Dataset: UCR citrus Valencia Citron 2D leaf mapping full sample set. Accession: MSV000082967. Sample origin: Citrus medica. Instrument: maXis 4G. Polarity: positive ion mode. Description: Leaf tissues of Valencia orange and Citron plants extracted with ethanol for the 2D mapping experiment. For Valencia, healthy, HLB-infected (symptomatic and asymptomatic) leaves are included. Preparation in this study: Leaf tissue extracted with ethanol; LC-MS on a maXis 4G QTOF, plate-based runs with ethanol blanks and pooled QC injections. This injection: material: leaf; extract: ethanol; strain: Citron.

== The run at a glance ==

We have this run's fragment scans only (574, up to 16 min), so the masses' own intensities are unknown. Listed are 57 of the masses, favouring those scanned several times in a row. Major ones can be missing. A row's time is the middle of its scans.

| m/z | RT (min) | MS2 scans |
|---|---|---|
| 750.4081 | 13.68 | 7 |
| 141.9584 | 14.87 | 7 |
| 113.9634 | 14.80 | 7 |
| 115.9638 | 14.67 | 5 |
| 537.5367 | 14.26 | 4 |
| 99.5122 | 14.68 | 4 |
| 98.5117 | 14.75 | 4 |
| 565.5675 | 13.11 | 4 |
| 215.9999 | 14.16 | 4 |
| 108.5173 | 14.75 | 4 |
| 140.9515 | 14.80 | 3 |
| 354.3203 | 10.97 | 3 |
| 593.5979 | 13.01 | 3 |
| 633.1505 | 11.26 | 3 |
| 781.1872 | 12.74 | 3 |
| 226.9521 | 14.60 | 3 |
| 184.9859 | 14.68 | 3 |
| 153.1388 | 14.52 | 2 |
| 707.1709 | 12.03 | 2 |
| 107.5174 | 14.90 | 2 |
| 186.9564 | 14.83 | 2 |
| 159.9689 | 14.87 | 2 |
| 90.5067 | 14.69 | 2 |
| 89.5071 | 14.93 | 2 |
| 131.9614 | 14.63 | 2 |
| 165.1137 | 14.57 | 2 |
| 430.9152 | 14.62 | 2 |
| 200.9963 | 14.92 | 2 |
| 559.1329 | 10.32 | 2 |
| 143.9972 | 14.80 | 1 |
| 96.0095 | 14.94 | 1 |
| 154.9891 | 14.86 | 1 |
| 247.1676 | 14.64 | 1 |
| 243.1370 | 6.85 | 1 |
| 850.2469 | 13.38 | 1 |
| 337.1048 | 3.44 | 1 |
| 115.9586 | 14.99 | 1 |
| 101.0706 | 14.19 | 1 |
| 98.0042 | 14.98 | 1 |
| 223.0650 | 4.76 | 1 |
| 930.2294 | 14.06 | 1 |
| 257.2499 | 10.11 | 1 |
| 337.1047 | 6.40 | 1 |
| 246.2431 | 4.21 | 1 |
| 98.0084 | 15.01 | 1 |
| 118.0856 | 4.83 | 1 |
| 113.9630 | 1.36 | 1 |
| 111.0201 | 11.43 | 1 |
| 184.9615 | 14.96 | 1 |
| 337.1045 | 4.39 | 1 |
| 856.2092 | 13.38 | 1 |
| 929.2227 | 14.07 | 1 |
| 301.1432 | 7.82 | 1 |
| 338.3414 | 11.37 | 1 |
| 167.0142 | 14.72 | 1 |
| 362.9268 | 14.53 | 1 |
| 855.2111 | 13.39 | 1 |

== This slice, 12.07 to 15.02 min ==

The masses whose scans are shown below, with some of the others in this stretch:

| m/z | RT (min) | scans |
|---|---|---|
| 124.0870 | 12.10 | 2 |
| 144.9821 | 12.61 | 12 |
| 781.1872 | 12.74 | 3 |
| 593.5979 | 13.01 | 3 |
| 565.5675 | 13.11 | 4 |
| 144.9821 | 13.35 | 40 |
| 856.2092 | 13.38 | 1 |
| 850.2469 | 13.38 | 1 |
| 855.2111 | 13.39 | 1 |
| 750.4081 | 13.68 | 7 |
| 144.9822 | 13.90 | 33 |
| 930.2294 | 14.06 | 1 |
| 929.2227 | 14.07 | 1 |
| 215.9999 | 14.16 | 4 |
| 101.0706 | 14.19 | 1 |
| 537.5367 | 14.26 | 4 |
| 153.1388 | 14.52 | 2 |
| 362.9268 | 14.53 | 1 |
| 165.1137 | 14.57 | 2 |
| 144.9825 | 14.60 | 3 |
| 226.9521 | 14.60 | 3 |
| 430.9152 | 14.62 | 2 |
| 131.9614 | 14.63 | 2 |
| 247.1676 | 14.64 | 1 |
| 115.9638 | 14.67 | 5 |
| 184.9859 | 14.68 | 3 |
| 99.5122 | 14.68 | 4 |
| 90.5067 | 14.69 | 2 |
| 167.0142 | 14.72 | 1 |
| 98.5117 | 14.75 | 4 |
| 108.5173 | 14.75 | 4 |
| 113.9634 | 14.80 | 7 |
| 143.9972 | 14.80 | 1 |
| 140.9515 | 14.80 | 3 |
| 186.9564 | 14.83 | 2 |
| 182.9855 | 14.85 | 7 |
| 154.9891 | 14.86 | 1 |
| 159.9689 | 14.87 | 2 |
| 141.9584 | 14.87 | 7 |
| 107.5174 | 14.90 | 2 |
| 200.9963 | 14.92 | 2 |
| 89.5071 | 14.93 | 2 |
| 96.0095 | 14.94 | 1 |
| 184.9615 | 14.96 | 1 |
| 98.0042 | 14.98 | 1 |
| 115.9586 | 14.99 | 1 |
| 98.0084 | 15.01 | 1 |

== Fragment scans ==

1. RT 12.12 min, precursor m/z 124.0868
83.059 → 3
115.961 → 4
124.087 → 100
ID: The ion is C6H10N3+. A better scan would help confirm this.

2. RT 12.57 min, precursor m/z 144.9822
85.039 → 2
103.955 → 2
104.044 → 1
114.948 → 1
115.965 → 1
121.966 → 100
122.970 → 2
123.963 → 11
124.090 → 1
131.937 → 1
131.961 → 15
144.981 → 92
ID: Likely inorganic or metal-containing ion.

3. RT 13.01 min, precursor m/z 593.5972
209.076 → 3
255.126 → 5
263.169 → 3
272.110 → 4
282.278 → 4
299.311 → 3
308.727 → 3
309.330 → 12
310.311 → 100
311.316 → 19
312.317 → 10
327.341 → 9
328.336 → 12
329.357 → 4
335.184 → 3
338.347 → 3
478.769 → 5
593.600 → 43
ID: C38H77N2O2+; most likely C38H76N2O2 as [M+H]+. No structure assigned. A better scan would help confirm this.
Structure candidates for C38H76N2O2 [M+H]+, most likely first: CCCCCCCCCCCCCCCCCC(=O)NCCNC(=O)CCCCCCCCCCCCCCCCC: 0.40 | CC(C)CCCCCCCCCCCCCCC(=O)NCCNC(=O)CCCCCCCCCCCCCCC(C)C: 0.05 | other: 0.55
Fragment ions: 593.600: precursor | 310.311: C20H40NO+ | 282.278: C18H36NO+

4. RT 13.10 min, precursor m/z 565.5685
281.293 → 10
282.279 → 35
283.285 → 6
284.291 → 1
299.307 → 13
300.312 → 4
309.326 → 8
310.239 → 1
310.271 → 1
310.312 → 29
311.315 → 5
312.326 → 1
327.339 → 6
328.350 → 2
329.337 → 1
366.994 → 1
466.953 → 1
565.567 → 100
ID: Likely N-[2-(hexadecanoylamino)ethyl]octadecanamide, CCCCCCCCCCCCCCCCCC(=O)NCCNC(=O)CCCCCCCCCCCCCCC or a close isomer (C36H72N2O2, [M+H]+).
Fragment ions: 565.567: precursor | 327.339: C20H43N2O+ | 310.312: C20H40NO+ | 309.326: C20H41N2+ | 299.307: C18H39N2O+ | 282.279: C18H36NO+ | 281.293: C18H37N2+

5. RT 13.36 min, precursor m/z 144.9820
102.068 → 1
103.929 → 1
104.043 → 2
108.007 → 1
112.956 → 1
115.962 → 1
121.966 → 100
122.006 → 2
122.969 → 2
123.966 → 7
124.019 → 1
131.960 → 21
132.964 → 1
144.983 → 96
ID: Likely inorganic or metal-containing ion.

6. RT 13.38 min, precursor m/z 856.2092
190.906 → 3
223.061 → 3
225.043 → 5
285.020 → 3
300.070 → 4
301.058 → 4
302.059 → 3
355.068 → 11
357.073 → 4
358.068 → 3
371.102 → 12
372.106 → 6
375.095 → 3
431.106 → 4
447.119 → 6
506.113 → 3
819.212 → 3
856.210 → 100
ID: Ion formula probably C42H40NaO18+. The selected precursor is its M+1 isotope peak.

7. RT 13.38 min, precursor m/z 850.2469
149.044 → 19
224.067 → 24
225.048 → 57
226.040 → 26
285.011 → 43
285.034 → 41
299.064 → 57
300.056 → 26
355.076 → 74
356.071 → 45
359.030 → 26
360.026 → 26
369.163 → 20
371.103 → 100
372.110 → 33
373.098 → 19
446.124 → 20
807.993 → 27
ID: Likely siloxane background ion. A better scan would help confirm this.

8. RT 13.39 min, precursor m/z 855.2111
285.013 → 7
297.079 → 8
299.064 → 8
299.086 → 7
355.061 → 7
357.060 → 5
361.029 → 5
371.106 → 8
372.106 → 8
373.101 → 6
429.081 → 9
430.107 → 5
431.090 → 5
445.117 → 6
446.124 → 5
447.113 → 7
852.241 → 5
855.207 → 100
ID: Ion formula probably C42H40NaO18+.

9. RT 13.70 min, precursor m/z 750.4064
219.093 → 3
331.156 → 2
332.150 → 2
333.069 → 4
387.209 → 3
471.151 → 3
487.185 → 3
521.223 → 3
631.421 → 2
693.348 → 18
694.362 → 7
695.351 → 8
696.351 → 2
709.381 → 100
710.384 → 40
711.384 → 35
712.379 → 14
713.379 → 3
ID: Ranked ion formulas (unconfirmed): C39H60NO13+, score 0.21. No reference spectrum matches.

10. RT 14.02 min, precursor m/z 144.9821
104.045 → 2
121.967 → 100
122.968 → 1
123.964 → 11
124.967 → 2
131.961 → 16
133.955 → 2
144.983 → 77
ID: Likely inorganic or metal-containing ion.

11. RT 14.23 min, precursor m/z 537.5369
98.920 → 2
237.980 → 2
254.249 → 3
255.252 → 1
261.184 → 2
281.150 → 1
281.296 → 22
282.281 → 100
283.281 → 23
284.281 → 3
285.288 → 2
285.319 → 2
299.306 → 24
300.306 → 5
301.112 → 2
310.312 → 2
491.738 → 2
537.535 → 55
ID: [M+H]+ of C34H68N2O2; a weak lead is N-[2-(hexadecanoylamino)ethyl]hexadecanamide, CCCCCCCCCCCCCCCC(=O)NCCNC(=O)CCCCCCCCCCCCCCC or something close to it. Likely class: Fatty Acyls.
Fragment ions: 537.535: precursor | 299.306: C18H39N2O+ | 282.281: C18H36NO+ | 281.296: C18H37N2+

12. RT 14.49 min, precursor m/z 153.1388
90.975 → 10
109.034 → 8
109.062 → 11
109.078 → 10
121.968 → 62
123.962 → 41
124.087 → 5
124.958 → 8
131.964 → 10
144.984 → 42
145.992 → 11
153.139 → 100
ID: The ion is C9H17N2+. A better scan would help confirm this. Some main peaks are unassigned, so the spectrum may be mixed.

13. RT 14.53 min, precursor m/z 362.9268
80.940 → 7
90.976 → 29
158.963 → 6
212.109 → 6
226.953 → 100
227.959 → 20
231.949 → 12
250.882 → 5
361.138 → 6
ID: Likely salt cluster ion.

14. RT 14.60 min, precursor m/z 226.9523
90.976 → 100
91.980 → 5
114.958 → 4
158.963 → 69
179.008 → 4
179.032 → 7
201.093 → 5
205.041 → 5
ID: Likely salt cluster ion.

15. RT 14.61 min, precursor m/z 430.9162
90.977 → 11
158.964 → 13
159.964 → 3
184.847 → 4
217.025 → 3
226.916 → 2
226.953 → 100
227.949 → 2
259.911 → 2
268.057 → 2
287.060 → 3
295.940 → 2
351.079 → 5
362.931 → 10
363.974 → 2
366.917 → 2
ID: Likely salt cluster ion.

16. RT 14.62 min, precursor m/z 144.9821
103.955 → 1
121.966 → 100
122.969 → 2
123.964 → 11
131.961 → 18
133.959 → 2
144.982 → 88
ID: Likely inorganic or metal-containing ion.

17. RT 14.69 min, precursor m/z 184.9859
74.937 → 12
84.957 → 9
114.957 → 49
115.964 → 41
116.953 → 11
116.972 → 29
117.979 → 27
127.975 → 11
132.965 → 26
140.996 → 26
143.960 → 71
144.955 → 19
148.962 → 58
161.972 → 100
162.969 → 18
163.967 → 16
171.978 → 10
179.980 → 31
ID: Likely inorganic or metal-containing ion.

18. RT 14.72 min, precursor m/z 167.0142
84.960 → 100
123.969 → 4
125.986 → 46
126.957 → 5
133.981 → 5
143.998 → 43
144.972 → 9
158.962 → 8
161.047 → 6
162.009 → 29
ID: Likely manganese adduct ion: MnC6H10NO+.

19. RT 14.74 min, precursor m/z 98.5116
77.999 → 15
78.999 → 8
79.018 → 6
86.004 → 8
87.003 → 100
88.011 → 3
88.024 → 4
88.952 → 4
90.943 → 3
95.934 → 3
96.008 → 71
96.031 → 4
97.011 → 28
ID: No formula scored well. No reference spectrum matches.

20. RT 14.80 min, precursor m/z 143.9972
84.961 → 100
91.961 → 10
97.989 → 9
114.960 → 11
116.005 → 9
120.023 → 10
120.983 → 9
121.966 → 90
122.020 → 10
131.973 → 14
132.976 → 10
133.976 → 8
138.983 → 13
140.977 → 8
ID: Likely inorganic or metal-containing ion.

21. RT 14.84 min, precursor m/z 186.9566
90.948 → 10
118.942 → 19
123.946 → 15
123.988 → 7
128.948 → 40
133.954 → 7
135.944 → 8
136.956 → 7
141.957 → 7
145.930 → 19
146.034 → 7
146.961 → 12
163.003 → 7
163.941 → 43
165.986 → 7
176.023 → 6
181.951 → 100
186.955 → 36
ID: Likely inorganic or metal-containing ion. A better scan would help confirm this.

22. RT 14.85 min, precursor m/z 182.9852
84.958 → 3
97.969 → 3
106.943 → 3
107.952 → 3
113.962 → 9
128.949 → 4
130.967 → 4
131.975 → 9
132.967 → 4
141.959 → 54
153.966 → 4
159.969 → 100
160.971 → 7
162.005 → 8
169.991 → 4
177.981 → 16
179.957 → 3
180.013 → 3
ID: Likely inorganic or metal-containing ion.

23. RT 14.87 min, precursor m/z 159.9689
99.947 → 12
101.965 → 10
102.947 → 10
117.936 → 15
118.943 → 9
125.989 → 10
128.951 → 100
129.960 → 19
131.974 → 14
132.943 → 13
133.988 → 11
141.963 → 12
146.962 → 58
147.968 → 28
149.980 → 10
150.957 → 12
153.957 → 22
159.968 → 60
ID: Likely inorganic or metal-containing ion. A better scan would help confirm this.

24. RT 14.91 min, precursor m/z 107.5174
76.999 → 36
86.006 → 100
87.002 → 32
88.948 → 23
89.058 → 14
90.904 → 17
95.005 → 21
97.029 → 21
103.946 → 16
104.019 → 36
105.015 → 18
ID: No formula scored well. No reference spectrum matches.

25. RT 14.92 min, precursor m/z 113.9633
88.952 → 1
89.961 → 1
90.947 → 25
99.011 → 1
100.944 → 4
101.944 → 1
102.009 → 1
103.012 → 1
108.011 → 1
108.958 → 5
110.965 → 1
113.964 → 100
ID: Likely inorganic or metal-containing ion.

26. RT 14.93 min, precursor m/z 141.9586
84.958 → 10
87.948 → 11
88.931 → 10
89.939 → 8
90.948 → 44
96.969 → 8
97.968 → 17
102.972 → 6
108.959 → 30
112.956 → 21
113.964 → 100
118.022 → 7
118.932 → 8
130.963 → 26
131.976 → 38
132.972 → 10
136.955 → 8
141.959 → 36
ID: Likely inorganic or metal-containing ion.

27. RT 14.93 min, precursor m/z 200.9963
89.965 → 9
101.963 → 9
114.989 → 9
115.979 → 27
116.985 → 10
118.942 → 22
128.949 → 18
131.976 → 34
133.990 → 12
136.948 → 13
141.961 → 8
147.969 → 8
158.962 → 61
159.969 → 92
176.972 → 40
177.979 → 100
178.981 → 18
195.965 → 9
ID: Likely inorganic or metal-containing ion.

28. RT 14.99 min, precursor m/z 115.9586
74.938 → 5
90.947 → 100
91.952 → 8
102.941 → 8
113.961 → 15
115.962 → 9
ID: Likely inorganic or metal-containing ion. A better scan would help confirm this.

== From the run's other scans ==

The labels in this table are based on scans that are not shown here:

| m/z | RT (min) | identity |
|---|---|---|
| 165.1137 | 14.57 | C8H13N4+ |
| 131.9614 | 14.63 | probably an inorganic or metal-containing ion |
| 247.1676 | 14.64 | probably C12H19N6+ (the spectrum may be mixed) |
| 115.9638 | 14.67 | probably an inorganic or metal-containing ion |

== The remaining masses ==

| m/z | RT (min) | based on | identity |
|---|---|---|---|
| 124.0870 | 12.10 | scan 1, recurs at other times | probably C6H10N3+ (perhaps background, or a peak's tail) |
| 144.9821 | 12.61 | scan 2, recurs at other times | probably an inorganic or metal-containing ion (perhaps background, or a peak's tail) |
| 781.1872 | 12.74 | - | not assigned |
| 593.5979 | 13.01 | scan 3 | probably C38H76N2O2 [M+H]+ |
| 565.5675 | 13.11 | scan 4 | likely N-[2-(hexadecanoylamino)ethyl]octadecanamide or an isomer, C36H72N2O2 [M+H]+, usually a lab contaminant |
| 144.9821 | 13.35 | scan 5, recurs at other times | probably an inorganic or metal-containing ion (perhaps background, or a peak's tail) |
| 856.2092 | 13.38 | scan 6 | perhaps an isotope peak of C42H40NaO18+ |
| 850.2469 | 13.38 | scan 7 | probably a siloxane background ion |
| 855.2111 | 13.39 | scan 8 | tentatively C42H40NaO18+ |
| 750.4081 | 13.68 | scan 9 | not assigned |
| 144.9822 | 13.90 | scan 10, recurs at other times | probably an inorganic or metal-containing ion (perhaps background, or a peak's tail) |
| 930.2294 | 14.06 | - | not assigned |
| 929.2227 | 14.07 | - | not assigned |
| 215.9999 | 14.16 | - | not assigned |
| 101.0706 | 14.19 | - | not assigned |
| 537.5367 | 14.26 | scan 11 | tentatively N-[2-(hexadecanoylamino)ethyl]hexadecanamide or an isomer, C34H68N2O2 [M+H]+, usually a lab contaminant |
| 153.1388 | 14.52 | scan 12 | probably C9H17N2+ (the spectrum may be mixed) |
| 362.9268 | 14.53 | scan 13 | probably a salt cluster ion |
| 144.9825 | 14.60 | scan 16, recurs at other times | probably an inorganic or metal-containing ion (perhaps background, or a peak's tail) |
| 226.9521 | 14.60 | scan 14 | probably a salt cluster ion |
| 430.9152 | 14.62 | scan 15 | probably a salt cluster ion |
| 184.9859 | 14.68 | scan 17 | probably an inorganic or metal-containing ion |
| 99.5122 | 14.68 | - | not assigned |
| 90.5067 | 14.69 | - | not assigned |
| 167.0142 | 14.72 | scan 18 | probably a manganese adduct ion |
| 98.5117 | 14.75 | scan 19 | not assigned |
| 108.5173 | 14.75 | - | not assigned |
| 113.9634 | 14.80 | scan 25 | probably an inorganic or metal-containing ion |
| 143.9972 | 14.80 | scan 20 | probably an inorganic or metal-containing ion |
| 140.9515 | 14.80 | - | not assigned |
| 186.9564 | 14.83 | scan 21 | probably an inorganic or metal-containing ion |
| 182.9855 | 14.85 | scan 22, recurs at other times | probably an inorganic or metal-containing ion (perhaps background, or a peak's tail) |
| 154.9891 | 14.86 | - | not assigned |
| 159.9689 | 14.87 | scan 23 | probably an inorganic or metal-containing ion |
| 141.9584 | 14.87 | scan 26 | probably an inorganic or metal-containing ion |
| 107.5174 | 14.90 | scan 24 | not assigned |
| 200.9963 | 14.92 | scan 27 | probably an inorganic or metal-containing ion |
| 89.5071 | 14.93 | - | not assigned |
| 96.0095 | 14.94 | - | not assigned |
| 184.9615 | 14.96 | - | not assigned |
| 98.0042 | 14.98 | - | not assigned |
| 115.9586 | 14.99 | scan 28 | probably an inorganic or metal-containing ion |
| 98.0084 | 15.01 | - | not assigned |